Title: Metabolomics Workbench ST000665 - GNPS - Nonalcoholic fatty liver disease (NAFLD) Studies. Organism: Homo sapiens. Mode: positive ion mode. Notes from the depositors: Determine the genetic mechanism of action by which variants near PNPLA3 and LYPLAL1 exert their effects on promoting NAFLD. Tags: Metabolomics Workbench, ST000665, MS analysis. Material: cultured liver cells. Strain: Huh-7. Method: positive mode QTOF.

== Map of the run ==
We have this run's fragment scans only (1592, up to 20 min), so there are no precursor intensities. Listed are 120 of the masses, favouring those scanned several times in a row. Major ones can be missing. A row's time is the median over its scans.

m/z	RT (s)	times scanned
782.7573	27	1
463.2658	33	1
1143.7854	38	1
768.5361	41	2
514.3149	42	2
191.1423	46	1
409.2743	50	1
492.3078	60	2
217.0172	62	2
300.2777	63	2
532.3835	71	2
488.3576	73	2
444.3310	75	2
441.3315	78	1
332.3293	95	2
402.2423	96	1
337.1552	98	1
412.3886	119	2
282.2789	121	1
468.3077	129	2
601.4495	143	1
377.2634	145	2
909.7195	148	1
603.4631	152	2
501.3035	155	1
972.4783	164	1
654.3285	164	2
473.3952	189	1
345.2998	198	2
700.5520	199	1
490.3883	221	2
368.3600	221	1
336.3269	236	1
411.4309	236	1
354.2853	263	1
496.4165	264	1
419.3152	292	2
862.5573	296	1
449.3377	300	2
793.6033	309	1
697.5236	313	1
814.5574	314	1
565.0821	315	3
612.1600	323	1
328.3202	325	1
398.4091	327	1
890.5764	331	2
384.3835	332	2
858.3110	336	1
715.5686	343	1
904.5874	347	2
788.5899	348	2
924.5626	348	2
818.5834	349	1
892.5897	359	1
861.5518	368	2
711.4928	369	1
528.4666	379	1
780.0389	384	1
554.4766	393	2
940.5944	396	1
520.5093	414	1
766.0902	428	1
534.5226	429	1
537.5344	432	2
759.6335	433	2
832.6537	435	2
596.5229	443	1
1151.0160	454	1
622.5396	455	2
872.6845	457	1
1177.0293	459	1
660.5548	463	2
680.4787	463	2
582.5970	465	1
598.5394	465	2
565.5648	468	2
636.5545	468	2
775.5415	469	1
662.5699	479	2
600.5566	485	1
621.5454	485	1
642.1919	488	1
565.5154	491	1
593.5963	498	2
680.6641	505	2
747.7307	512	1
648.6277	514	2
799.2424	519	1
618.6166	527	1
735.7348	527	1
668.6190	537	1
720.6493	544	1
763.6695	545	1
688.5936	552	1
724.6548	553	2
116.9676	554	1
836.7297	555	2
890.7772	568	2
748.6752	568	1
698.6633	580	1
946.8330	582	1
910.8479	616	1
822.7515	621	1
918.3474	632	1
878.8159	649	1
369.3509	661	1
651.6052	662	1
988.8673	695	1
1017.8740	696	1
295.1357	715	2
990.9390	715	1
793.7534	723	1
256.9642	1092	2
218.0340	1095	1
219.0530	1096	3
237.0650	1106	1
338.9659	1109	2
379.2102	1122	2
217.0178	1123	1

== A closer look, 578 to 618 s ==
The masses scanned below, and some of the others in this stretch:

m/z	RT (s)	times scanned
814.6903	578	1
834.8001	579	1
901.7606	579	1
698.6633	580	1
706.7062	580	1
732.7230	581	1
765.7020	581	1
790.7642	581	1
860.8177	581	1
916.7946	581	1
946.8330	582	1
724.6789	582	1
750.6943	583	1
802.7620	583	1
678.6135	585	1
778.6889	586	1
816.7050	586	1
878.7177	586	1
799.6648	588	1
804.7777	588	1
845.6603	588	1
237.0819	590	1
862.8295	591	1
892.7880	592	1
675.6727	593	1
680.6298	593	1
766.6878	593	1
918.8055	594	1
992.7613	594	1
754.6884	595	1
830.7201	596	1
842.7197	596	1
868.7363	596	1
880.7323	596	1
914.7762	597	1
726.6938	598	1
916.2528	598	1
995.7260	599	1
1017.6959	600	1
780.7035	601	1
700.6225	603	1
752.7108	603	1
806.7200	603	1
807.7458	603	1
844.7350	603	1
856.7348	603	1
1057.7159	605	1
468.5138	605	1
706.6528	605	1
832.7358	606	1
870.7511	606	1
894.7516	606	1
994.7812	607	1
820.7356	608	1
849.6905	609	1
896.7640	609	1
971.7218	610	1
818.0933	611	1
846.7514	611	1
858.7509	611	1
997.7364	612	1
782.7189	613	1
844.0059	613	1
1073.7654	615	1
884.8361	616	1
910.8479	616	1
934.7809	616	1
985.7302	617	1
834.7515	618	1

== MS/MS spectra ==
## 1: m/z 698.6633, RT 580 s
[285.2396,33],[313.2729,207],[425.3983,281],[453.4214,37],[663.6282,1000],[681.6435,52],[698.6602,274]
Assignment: Lipid: DG 16:0_24:0 (C43H84O5, [M+NH4]+).
Peaks: 698.6602 = C43H88NO5+ (precursor); 681.6435 = C43H85O5+ (loss of NH3); 663.6282 = C43H83O4+ (loss of H2O + NH3); 425.3983 = C27H53O3+; 313.2729 = C19H37O3+

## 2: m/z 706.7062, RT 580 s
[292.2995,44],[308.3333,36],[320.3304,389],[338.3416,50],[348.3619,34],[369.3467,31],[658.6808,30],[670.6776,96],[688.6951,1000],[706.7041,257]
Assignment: The ion is C46H92NO3+. Likely class: Sphingolipids.
Peaks: 706.7041 = C46H92NO3+ (precursor); 688.6951 = C46H90NO2+ (loss of H2O); 338.3416 = C22H44NO+; 320.3304 = C22H42N+; 292.2995 = C20H38N+

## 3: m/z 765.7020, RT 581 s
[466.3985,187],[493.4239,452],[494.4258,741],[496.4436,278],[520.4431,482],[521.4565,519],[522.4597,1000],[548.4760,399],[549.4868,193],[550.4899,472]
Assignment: Ion formula probably C47H93N2O5+. Another ion of the same compound would help confirm this.

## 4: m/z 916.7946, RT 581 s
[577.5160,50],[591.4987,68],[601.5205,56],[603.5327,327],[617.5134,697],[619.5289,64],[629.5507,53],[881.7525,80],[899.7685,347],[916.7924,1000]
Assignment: Ion C57H106NO7+, likely [M+NH4]+ of C57H102O7; structure open. Likely class: Glycerolipids.
Peaks: 916.7924 = C57H106NO7+ (precursor); 899.7685 = C57H103O7+ (loss of NH3); 629.5507 = C41H73O4+; 619.5289 = C39H71O5+; 617.5134 = C39H69O5+; 603.5327 = C39H71O4+; 601.5205 = C39H69O4+; 591.4987 = C37H67O5+; 577.5160 = C37H69O4+

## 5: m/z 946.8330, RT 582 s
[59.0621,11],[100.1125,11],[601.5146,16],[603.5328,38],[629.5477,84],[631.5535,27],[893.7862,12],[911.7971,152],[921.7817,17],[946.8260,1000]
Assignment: Losses from the precursor: H2O + NH3 to 911.7971. By mass alone: 100.1125 C6H14N+.

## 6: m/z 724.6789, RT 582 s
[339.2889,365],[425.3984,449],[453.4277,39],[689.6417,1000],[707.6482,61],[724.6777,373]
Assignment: [M+NH4]+ of DG 18:1_24:0, C45H86O5 (rule-based lipid annotation). Chain lengths come from the fragments; sn-positions and double-bond positions are open.
Peaks: 724.6777 = C45H90NO5+ (precursor); 689.6417 = C45H85O4+ (loss of H2O + NH3); 425.3984 = C27H53O3+; 339.2889 = C21H39O3+

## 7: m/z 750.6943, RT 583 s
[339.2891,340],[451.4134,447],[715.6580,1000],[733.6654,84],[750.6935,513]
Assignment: Fragments are those of a diacylglycerol. Mass fits DG 18:1_26:1, C47H88O5, as [M+NH4]+.
Peaks: 750.6935 = C47H92NO5+ (precursor); 715.6580 = C47H87O4+ (loss of H2O + NH3); 451.4134 = C29H55O3+; 339.2891 = C21H39O3+

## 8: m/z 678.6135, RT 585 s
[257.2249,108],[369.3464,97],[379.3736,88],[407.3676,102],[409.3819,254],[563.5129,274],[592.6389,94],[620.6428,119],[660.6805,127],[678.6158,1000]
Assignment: No annotation.

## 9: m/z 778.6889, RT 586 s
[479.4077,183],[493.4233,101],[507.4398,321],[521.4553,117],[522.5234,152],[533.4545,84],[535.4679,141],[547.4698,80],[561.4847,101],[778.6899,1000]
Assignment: The ion is C48H92NO6+. Likely class: Glycerolipids.
Peaks: 778.6899 = C48H92NO6+ (precursor); 561.4847 = C36H65O4+; 547.4698 = C35H63O4+; 533.4545 = C34H61O4+; 522.5234 = C34H68NO2+; 521.4553 = C33H61O4+; 507.4398 = C32H59O4+; 493.4233 = C31H57O4+; 479.4077 = C30H55O4+

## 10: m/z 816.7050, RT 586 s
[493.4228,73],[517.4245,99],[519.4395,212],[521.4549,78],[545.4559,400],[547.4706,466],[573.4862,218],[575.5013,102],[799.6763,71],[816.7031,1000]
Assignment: Level 3: TG 48:4 | C51H90O6 | [M+NH4]+.
Peaks: 816.7031 = C51H94NO6+ (precursor); 799.6763 = C51H91O6+ (loss of NH3); 575.5013 = C37H67O4+; 573.4862 = C37H65O4+; 547.4706 = C35H63O4+; 545.4559 = C35H61O4+; 521.4549 = C33H61O4+; 519.4395 = C33H59O4+; 517.4245 = C33H57O4+; 493.4228 = C31H57O4+

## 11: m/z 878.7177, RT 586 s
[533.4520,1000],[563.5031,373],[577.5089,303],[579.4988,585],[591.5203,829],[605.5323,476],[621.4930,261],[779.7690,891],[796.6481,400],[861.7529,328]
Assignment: The ion is C56H96NO6+. Likely class: Glycerolipids.
Peaks: 796.6481 = C50H86NO6+ (loss of C6H10); 621.4930 = C37H67NO6+•; 605.5323 = C42H69O2+; 591.5203 = C37H69NO4+•; 579.4988 = C36H67O5+; 577.5089 = C36H67NO4+•; 563.5031 = C36H67O4+

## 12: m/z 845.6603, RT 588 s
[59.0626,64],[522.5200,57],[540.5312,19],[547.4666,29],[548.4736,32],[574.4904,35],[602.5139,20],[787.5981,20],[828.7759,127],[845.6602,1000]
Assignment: The ion is C53H90NaO6+. Another ion of the same compound would help confirm this.

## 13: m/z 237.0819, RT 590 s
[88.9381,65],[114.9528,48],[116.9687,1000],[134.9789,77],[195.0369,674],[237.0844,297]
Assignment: Reads as inorganic or metal-containing ion.

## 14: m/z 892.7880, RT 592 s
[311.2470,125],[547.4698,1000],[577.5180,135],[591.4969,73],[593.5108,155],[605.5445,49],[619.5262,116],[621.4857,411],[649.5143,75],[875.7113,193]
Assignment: Ion formula probably C55H106NO7+.
Peaks: 619.5262 = C39H71O5+; 593.5108 = C37H69O5+; 591.4969 = C37H67O5+; 577.5180 = C37H69O4+; 547.4698 = C35H63O4+

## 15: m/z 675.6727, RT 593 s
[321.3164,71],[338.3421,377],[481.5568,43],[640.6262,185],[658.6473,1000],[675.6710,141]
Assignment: Precursor ion composition C44H87N2O2+; no structure assigned.
Peaks: 675.6710 = C44H87N2O2+ (precursor); 658.6473 = C44H84NO2+ (loss of NH3); 338.3421 = C22H44NO+; 321.3164 = C22H41O+

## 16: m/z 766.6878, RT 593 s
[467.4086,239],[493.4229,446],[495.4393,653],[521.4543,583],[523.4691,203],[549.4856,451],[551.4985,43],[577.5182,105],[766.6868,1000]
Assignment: Level 3: TG 44:1 | C47H88O6 | [M+NH4]+. Only the total of carbons and double bonds is known.
Peaks: 766.6868 = C47H92NO6+ (precursor); 577.5182 = C37H69O4+; 549.4856 = C35H65O4+; 523.4691 = C33H63O4+; 521.4543 = C33H61O4+; 495.4393 = C31H59O4+; 493.4229 = C31H57O4+; 467.4086 = C29H55O4+

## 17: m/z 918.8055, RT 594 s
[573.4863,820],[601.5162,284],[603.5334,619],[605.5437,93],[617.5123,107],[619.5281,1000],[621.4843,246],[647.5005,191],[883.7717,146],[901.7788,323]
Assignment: The ion is C57H108NO7+. Likely class: Glycerolipids.
Peaks: 883.7717 = C57H103O6+ (loss of H2O + NH3); 619.5281 = C39H71O5+; 617.5123 = C39H69O5+; 603.5334 = C39H71O4+; 601.5162 = C39H69O4+; 573.4863 = C37H65O4+

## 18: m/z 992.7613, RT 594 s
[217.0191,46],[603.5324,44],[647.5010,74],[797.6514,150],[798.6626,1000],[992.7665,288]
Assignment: Ion formula probably C65H102NO6+.
Peaks: 992.7665 = C65H102NO6+ (precursor); 798.6626 = C50H88NO6+; 647.5010 = C43H67O4+; 603.5324 = C39H71O4+

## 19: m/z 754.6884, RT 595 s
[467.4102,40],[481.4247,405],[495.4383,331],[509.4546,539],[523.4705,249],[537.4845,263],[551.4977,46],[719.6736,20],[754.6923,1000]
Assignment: Level 3: TG 43:0 | C46H88O6 | [M+NH4]+.
Peaks: 754.6923 = C46H92NO6+ (precursor); 537.4845 = C34H65O4+; 523.4705 = C33H63O4+; 509.4546 = C32H61O4+; 495.4383 = C31H59O4+; 481.4247 = C30H57O4+; 467.4102 = C29H55O4+

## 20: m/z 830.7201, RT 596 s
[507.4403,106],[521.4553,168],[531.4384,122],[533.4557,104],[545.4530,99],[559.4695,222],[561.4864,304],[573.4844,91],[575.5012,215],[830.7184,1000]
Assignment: triacylglycerol; TG 49:4; C52H92O6; [M+NH4]+.
Peaks: 830.7184 = C52H96NO6+ (precursor); 575.5012 = C37H67O4+; 573.4844 = C37H65O4+; 561.4864 = C36H65O4+; 559.4695 = C36H63O4+; 533.4557 = C34H61O4+; 531.4384 = C34H59O4+; 521.4553 = C33H61O4+; 507.4403 = C32H59O4+

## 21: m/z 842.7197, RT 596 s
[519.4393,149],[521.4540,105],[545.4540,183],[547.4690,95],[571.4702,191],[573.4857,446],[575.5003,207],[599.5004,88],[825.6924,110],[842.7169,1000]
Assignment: Lipid: TG 50:5 (C53H92O6, [M+NH4]+).
Peaks: 842.7169 = C53H96NO6+ (precursor); 825.6924 = C53H93O6+ (loss of NH3); 599.5004 = C39H67O4+; 575.5003 = C37H67O4+; 573.4857 = C37H65O4+; 571.4702 = C37H63O4+; 547.4690 = C35H63O4+; 545.4540 = C35H61O4+; 521.4540 = C33H61O4+; 519.4393 = C33H59O4+

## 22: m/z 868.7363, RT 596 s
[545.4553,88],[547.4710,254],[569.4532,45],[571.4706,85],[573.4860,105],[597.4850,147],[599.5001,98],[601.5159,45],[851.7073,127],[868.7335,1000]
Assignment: triacylglycerol; TG 52:6; C55H94O6; [M+NH4]+. Only the total of carbons and double bonds is known.
Peaks: 868.7335 = C55H98NO6+ (precursor); 851.7073 = C55H95O6+ (loss of NH3); 601.5159 = C39H69O4+; 599.5001 = C39H67O4+; 597.4850 = C39H65O4+; 573.4860 = C37H65O4+; 571.4706 = C37H63O4+; 569.4532 = C37H61O4+; 547.4710 = C35H63O4+; 545.4553 = C35H61O4+

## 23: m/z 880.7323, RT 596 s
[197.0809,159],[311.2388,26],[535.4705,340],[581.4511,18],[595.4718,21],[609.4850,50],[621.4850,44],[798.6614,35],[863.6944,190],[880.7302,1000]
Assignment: triacylglycerol; TG 53:7; C56H94O6; [M+NH4]+.
Peaks: 880.7302 = C56H98NO6+ (precursor); 798.6614 = C50H88NO6+ (loss of C6H10); 621.4850 = C41H65O4+; 609.4850 = C40H65O4+; 595.4718 = C39H63O4+; 535.4705 = C34H63O4+; 311.2388 = C22H31O+; 197.0809 = C10H13O4+

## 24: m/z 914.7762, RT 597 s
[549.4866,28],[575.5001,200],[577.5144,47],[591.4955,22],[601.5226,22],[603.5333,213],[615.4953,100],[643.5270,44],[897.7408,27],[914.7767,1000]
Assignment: Ion formula probably C57H104NO7+.
Peaks: 914.7767 = C57H104NO7+ (precursor); 643.5270 = C41H71O5+; 615.4953 = C39H67O5+; 603.5333 = C39H71O4+; 601.5226 = C39H69O4+; 591.4955 = C37H67O5+; 575.5001 = C37H67O4+; 549.4866 = C35H65O4+

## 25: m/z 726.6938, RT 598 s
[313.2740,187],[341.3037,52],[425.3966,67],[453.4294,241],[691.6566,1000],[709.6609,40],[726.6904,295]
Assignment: DG 16:0_26:0, C45H88O5, [M+NH4]+; diacylglycerol by its class-specific fragments.
Peaks: 726.6904 = C45H92NO5+ (precursor); 691.6566 = C45H87O4+ (loss of H2O + NH3); 453.4294 = C29H57O3+; 425.3966 = C27H53O3+; 341.3037 = C21H41O3+; 313.2740 = C19H37O3+

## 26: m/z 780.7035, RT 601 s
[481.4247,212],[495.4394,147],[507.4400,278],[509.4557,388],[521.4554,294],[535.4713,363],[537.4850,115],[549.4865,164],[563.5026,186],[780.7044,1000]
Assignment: triacylglycerol; TG 45:1; C48H90O6; [M+NH4]+.
Peaks: 780.7044 = C48H94NO6+ (precursor); 563.5026 = C36H67O4+; 549.4865 = C35H65O4+; 537.4850 = C34H65O4+; 535.4713 = C34H63O4+; 521.4554 = C33H61O4+; 509.4557 = C32H61O4+; 507.4400 = C32H59O4+; 495.4394 = C31H59O4+; 481.4247 = C30H57O4+

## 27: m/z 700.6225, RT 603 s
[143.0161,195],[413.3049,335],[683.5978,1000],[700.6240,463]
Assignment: Tentatively octadecyl 3-(3-octadecoxy-3-oxopropyl)sulfanylpropanoate, CCCCCCCCCCCCCCCCCCOC(=O)CCSCCC(=O)OCCCCCCCCCCCCCCCCCC or a related isomer (C42H82O4S, [M+NH4]+).
Peaks: 700.6240 = C42H86NO4S+ (precursor); 683.5978 = C42H83O4S+ (loss of NH3); 143.0161 = C6H7O2S+

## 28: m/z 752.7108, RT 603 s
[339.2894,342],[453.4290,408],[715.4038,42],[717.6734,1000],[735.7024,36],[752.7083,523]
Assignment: Lipid: DG 18:1_26:0 (C47H90O5, [M+NH4]+).
Peaks: 752.7083 = C47H94NO5+ (precursor); 717.6734 = C47H89O4+ (loss of H2O + NH3); 453.4290 = C29H57O3+; 339.2894 = C21H39O3+

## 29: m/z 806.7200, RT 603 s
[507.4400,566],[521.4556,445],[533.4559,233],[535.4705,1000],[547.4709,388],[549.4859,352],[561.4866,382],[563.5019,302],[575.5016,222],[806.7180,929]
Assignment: triacylglycerol; TG 47:2; C50H92O6; [M+NH4]+.
Peaks: 806.7180 = C50H96NO6+ (precursor); 575.5016 = C37H67O4+; 563.5019 = C36H67O4+; 561.4866 = C36H65O4+; 549.4859 = C35H65O4+; 547.4709 = C35H63O4+; 535.4705 = C34H63O4+; 533.4559 = C34H61O4+; 521.4556 = C33H61O4+; 507.4400 = C32H59O4+

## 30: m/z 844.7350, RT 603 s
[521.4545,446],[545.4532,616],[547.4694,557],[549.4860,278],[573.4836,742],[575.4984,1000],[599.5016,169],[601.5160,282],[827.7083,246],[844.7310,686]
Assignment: [M+NH4]+ of TG 50:4, C53H94O6 (rule-based lipid annotation).
Peaks: 844.7310 = C53H98NO6+ (precursor); 827.7083 = C53H95O6+ (loss of NH3); 601.5160 = C39H69O4+; 599.5016 = C39H67O4+; 549.4860 = C35H65O4+; 547.4694 = C35H63O4+; 545.4532 = C35H61O4+; 521.4545 = C33H61O4+

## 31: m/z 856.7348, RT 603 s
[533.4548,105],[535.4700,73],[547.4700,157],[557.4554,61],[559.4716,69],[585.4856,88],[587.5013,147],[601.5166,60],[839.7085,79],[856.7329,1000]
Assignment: [M+NH4]+ of TG 51:5, C54H94O6 (rule-based lipid annotation).
Peaks: 856.7329 = C54H98NO6+ (precursor); 839.7085 = C54H95O6+ (loss of NH3); 601.5166 = C39H69O4+; 587.5013 = C38H67O4+; 585.4856 = C38H65O4+; 559.4716 = C36H63O4+; 557.4554 = C36H61O4+; 547.4700 = C35H63O4+; 535.4700 = C34H63O4+; 533.4548 = C34H61O4+

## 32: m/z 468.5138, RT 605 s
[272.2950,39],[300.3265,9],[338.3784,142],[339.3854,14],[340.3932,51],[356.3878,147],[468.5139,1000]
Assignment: Ion C31H66NO+, likely [M]+ of C31H66NO; structure open. Likely class: Organonitrogen compounds.
Peaks: 468.5139 = C31H66NO+ (precursor); 356.3878 = C23H50NO+; 340.3932 = C23H50N+; 338.3784 = C23H48N+; 300.3265 = C19H42NO+; 272.2950 = C17H38NO+

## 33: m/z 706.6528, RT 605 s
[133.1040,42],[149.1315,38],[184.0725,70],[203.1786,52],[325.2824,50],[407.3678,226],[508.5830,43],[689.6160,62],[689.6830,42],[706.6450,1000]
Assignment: Not annotated.

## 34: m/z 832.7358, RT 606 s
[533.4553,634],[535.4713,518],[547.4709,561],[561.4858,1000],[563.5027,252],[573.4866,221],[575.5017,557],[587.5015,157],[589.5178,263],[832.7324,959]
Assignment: Lipid: TG 49:3 (C52H94O6, [M+NH4]+).
Peaks: 832.7324 = C52H98NO6+ (precursor); 589.5178 = C38H69O4+; 587.5015 = C38H67O4+; 575.5017 = C37H67O4+; 573.4866 = C37H65O4+; 563.5027 = C36H67O4+; 561.4858 = C36H65O4+; 547.4709 = C35H63O4+; 535.4713 = C34H63O4+; 533.4553 = C34H61O4+

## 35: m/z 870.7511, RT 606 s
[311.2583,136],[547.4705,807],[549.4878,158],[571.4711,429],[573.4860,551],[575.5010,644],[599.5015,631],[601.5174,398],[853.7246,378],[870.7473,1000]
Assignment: [M+NH4]+ of TG 52:5, C55H96O6 (rule-based lipid annotation).
Peaks: 870.7473 = C55H100NO6+ (precursor); 853.7246 = C55H97O6+ (loss of NH3); 601.5174 = C39H69O4+; 599.5015 = C39H67O4+; 575.5010 = C37H67O4+; 573.4860 = C37H65O4+; 571.4711 = C37H63O4+; 549.4878 = C35H65O4+; 547.4705 = C35H63O4+; 311.2583 = C19H35O3+

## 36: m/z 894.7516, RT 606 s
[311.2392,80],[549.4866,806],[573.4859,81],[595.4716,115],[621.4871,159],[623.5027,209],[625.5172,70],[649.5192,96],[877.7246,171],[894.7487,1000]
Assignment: Level 3: TG 54:7 | C57H96O6 | [M+NH4]+.
Peaks: 894.7487 = C57H100NO6+ (precursor); 877.7246 = C57H97O6+ (loss of NH3); 649.5192 = C43H69O4+; 625.5172 = C41H69O4+; 623.5027 = C41H67O4+; 621.4871 = C41H65O4+; 595.4716 = C39H63O4+; 573.4859 = C37H65O4+; 549.4866 = C35H65O4+; 311.2392 = C22H31O+

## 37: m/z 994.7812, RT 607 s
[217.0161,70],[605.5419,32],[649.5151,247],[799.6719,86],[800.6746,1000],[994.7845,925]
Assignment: The ion is C65H104NO6+. Likely class: Glycerolipids. A better scan would help confirm this.
Peaks: 994.7845 = C65H104NO6+ (precursor); 799.6719 = C58H87O+; 649.5151 = C43H69O4+

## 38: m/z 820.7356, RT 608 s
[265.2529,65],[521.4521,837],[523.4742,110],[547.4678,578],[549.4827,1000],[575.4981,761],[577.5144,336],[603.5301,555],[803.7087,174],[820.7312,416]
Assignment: triacylglycerol; TG 48:2; C51H94O6; [M+NH4]+.
Peaks: 820.7312 = C51H98NO6+ (precursor); 803.7087 = C51H95O6+ (loss of NH3); 523.4742 = C33H63O4+; 265.2529 = C18H33O+

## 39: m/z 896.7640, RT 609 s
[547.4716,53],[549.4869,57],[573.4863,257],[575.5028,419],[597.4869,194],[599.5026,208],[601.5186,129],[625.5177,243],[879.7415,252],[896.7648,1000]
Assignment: Level 3: TG 54:6 | C57H98O6 | [M+NH4]+.
Peaks: 896.7648 = C57H102NO6+ (precursor); 879.7415 = C57H99O6+ (loss of NH3); 625.5177 = C41H69O4+; 601.5186 = C39H69O4+; 599.5026 = C39H67O4+; 597.4869 = C39H65O4+; 575.5028 = C37H67O4+; 573.4863 = C37H65O4+; 549.4869 = C35H65O4+; 547.4716 = C35H63O4+

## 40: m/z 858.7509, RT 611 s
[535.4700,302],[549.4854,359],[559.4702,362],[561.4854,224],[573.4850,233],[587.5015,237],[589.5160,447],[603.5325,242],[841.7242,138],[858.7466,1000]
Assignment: Lipid: TG 51:4 (C54H96O6, [M+NH4]+).
Peaks: 858.7466 = C54H100NO6+ (precursor); 841.7242 = C54H97O6+ (loss of NH3); 603.5325 = C39H71O4+; 589.5160 = C38H69O4+; 587.5015 = C38H67O4+; 573.4850 = C37H65O4+; 561.4854 = C36H65O4+; 559.4702 = C36H63O4+; 549.4854 = C35H65O4+; 535.4700 = C34H63O4+

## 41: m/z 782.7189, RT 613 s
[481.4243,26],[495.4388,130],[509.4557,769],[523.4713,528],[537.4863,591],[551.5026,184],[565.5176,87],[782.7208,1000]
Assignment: Lipid: TG 45:0 (C48H92O6, [M+NH4]+).
Peaks: 782.7208 = C48H96NO6+ (precursor); 565.5176 = C36H69O4+; 551.5026 = C35H67O4+; 537.4863 = C34H65O4+; 523.4713 = C33H63O4+; 509.4557 = C32H61O4+; 495.4388 = C31H59O4+

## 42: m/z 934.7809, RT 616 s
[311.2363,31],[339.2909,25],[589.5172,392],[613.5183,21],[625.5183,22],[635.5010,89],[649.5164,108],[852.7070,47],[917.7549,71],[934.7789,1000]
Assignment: triacylglycerol; TG 57:8; C60H100O6; [M+NH4]+.
Peaks: 934.7789 = C60H104NO6+ (precursor); 917.7549 = C60H101O6+ (loss of NH3); 852.7070 = C54H94NO6+ (loss of C6H10); 649.5164 = C43H69O4+; 635.5010 = C42H67O4+; 625.5183 = C41H69O4+; 613.5183 = C40H69O4+; 589.5172 = C38H69O4+; 339.2909 = C21H39O3+; 311.2363 = C22H31O+

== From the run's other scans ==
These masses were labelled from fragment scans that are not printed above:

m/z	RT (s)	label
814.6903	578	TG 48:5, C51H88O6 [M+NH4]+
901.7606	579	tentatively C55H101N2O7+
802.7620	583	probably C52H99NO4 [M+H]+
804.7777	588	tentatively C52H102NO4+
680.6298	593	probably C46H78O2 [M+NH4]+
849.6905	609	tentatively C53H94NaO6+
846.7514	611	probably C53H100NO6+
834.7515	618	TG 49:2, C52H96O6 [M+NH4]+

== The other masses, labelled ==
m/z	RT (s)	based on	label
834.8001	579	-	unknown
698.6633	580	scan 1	DG 16:0_24:0, C43H84O5 [M+NH4]+
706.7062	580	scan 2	C46H92NO3+
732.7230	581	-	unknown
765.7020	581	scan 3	tentatively C47H93N2O5+
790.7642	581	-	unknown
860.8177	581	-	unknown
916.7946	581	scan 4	probably C57H102O7 [M+NH4]+
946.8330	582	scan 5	unknown
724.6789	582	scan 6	DG 18:1_24:0, C45H86O5 [M+NH4]+
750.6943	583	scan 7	DG 18:1_26:1, C47H88O5 [M+NH4]+
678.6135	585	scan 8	unknown
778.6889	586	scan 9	C48H92NO6+
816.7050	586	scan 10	TG 48:4, C51H90O6 [M+NH4]+
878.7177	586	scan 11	C56H96NO6+
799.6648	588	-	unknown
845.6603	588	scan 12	probably C53H90NaO6+
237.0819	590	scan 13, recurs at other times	probably an inorganic or metal-containing ion (perhaps background, or a peak's tail)
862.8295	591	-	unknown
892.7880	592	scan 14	tentatively C55H106NO7+
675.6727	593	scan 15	C44H87N2O2+
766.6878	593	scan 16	TG 44:1, C47H88O6 [M+NH4]+
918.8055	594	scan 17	C57H108NO7+
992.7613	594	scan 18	tentatively C65H102NO6+
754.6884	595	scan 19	TG 43:0, C46H88O6 [M+NH4]+
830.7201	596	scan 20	TG 49:4, C52H92O6 [M+NH4]+
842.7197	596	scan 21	TG 50:5, C53H92O6 [M+NH4]+
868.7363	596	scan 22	TG 52:6, C55H94O6 [M+NH4]+
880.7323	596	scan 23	TG 53:7, C56H94O6 [M+NH4]+
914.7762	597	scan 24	tentatively C57H104NO7+
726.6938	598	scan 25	DG 16:0_26:0, C45H88O5 [M+NH4]+
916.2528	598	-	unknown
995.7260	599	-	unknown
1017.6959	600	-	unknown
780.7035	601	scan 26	TG 45:1, C48H90O6 [M+NH4]+
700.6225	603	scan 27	tentatively octadecyl 3-(3-octadecoxy-3-oxopropyl)sulfanylpropanoate or an isomer, C42H82O4S [M+NH4]+, usually a lab contaminant
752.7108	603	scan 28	DG 18:1_26:0, C47H90O5 [M+NH4]+
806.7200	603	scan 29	TG 47:2, C50H92O6 [M+NH4]+
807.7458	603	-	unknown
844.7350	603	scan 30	TG 50:4, C53H94O6 [M+NH4]+
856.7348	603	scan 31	TG 51:5, C54H94O6 [M+NH4]+
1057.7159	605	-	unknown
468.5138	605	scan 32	probably C31H66NO [M]+
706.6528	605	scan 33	unknown
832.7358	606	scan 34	TG 49:3, C52H94O6 [M+NH4]+
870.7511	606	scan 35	TG 52:5, C55H96O6 [M+NH4]+
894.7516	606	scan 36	TG 54:7, C57H96O6 [M+NH4]+
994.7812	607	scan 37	probably C65H104NO6+
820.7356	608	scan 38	TG 48:2, C51H94O6 [M+NH4]+
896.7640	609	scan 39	TG 54:6, C57H98O6 [M+NH4]+
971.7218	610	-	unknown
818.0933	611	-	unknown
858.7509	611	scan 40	TG 51:4, C54H96O6 [M+NH4]+
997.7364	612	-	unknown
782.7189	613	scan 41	TG 45:0, C48H92O6 [M+NH4]+
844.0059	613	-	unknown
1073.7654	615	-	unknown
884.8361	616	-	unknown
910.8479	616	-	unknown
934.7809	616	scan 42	TG 57:8, C60H100O6 [M+NH4]+
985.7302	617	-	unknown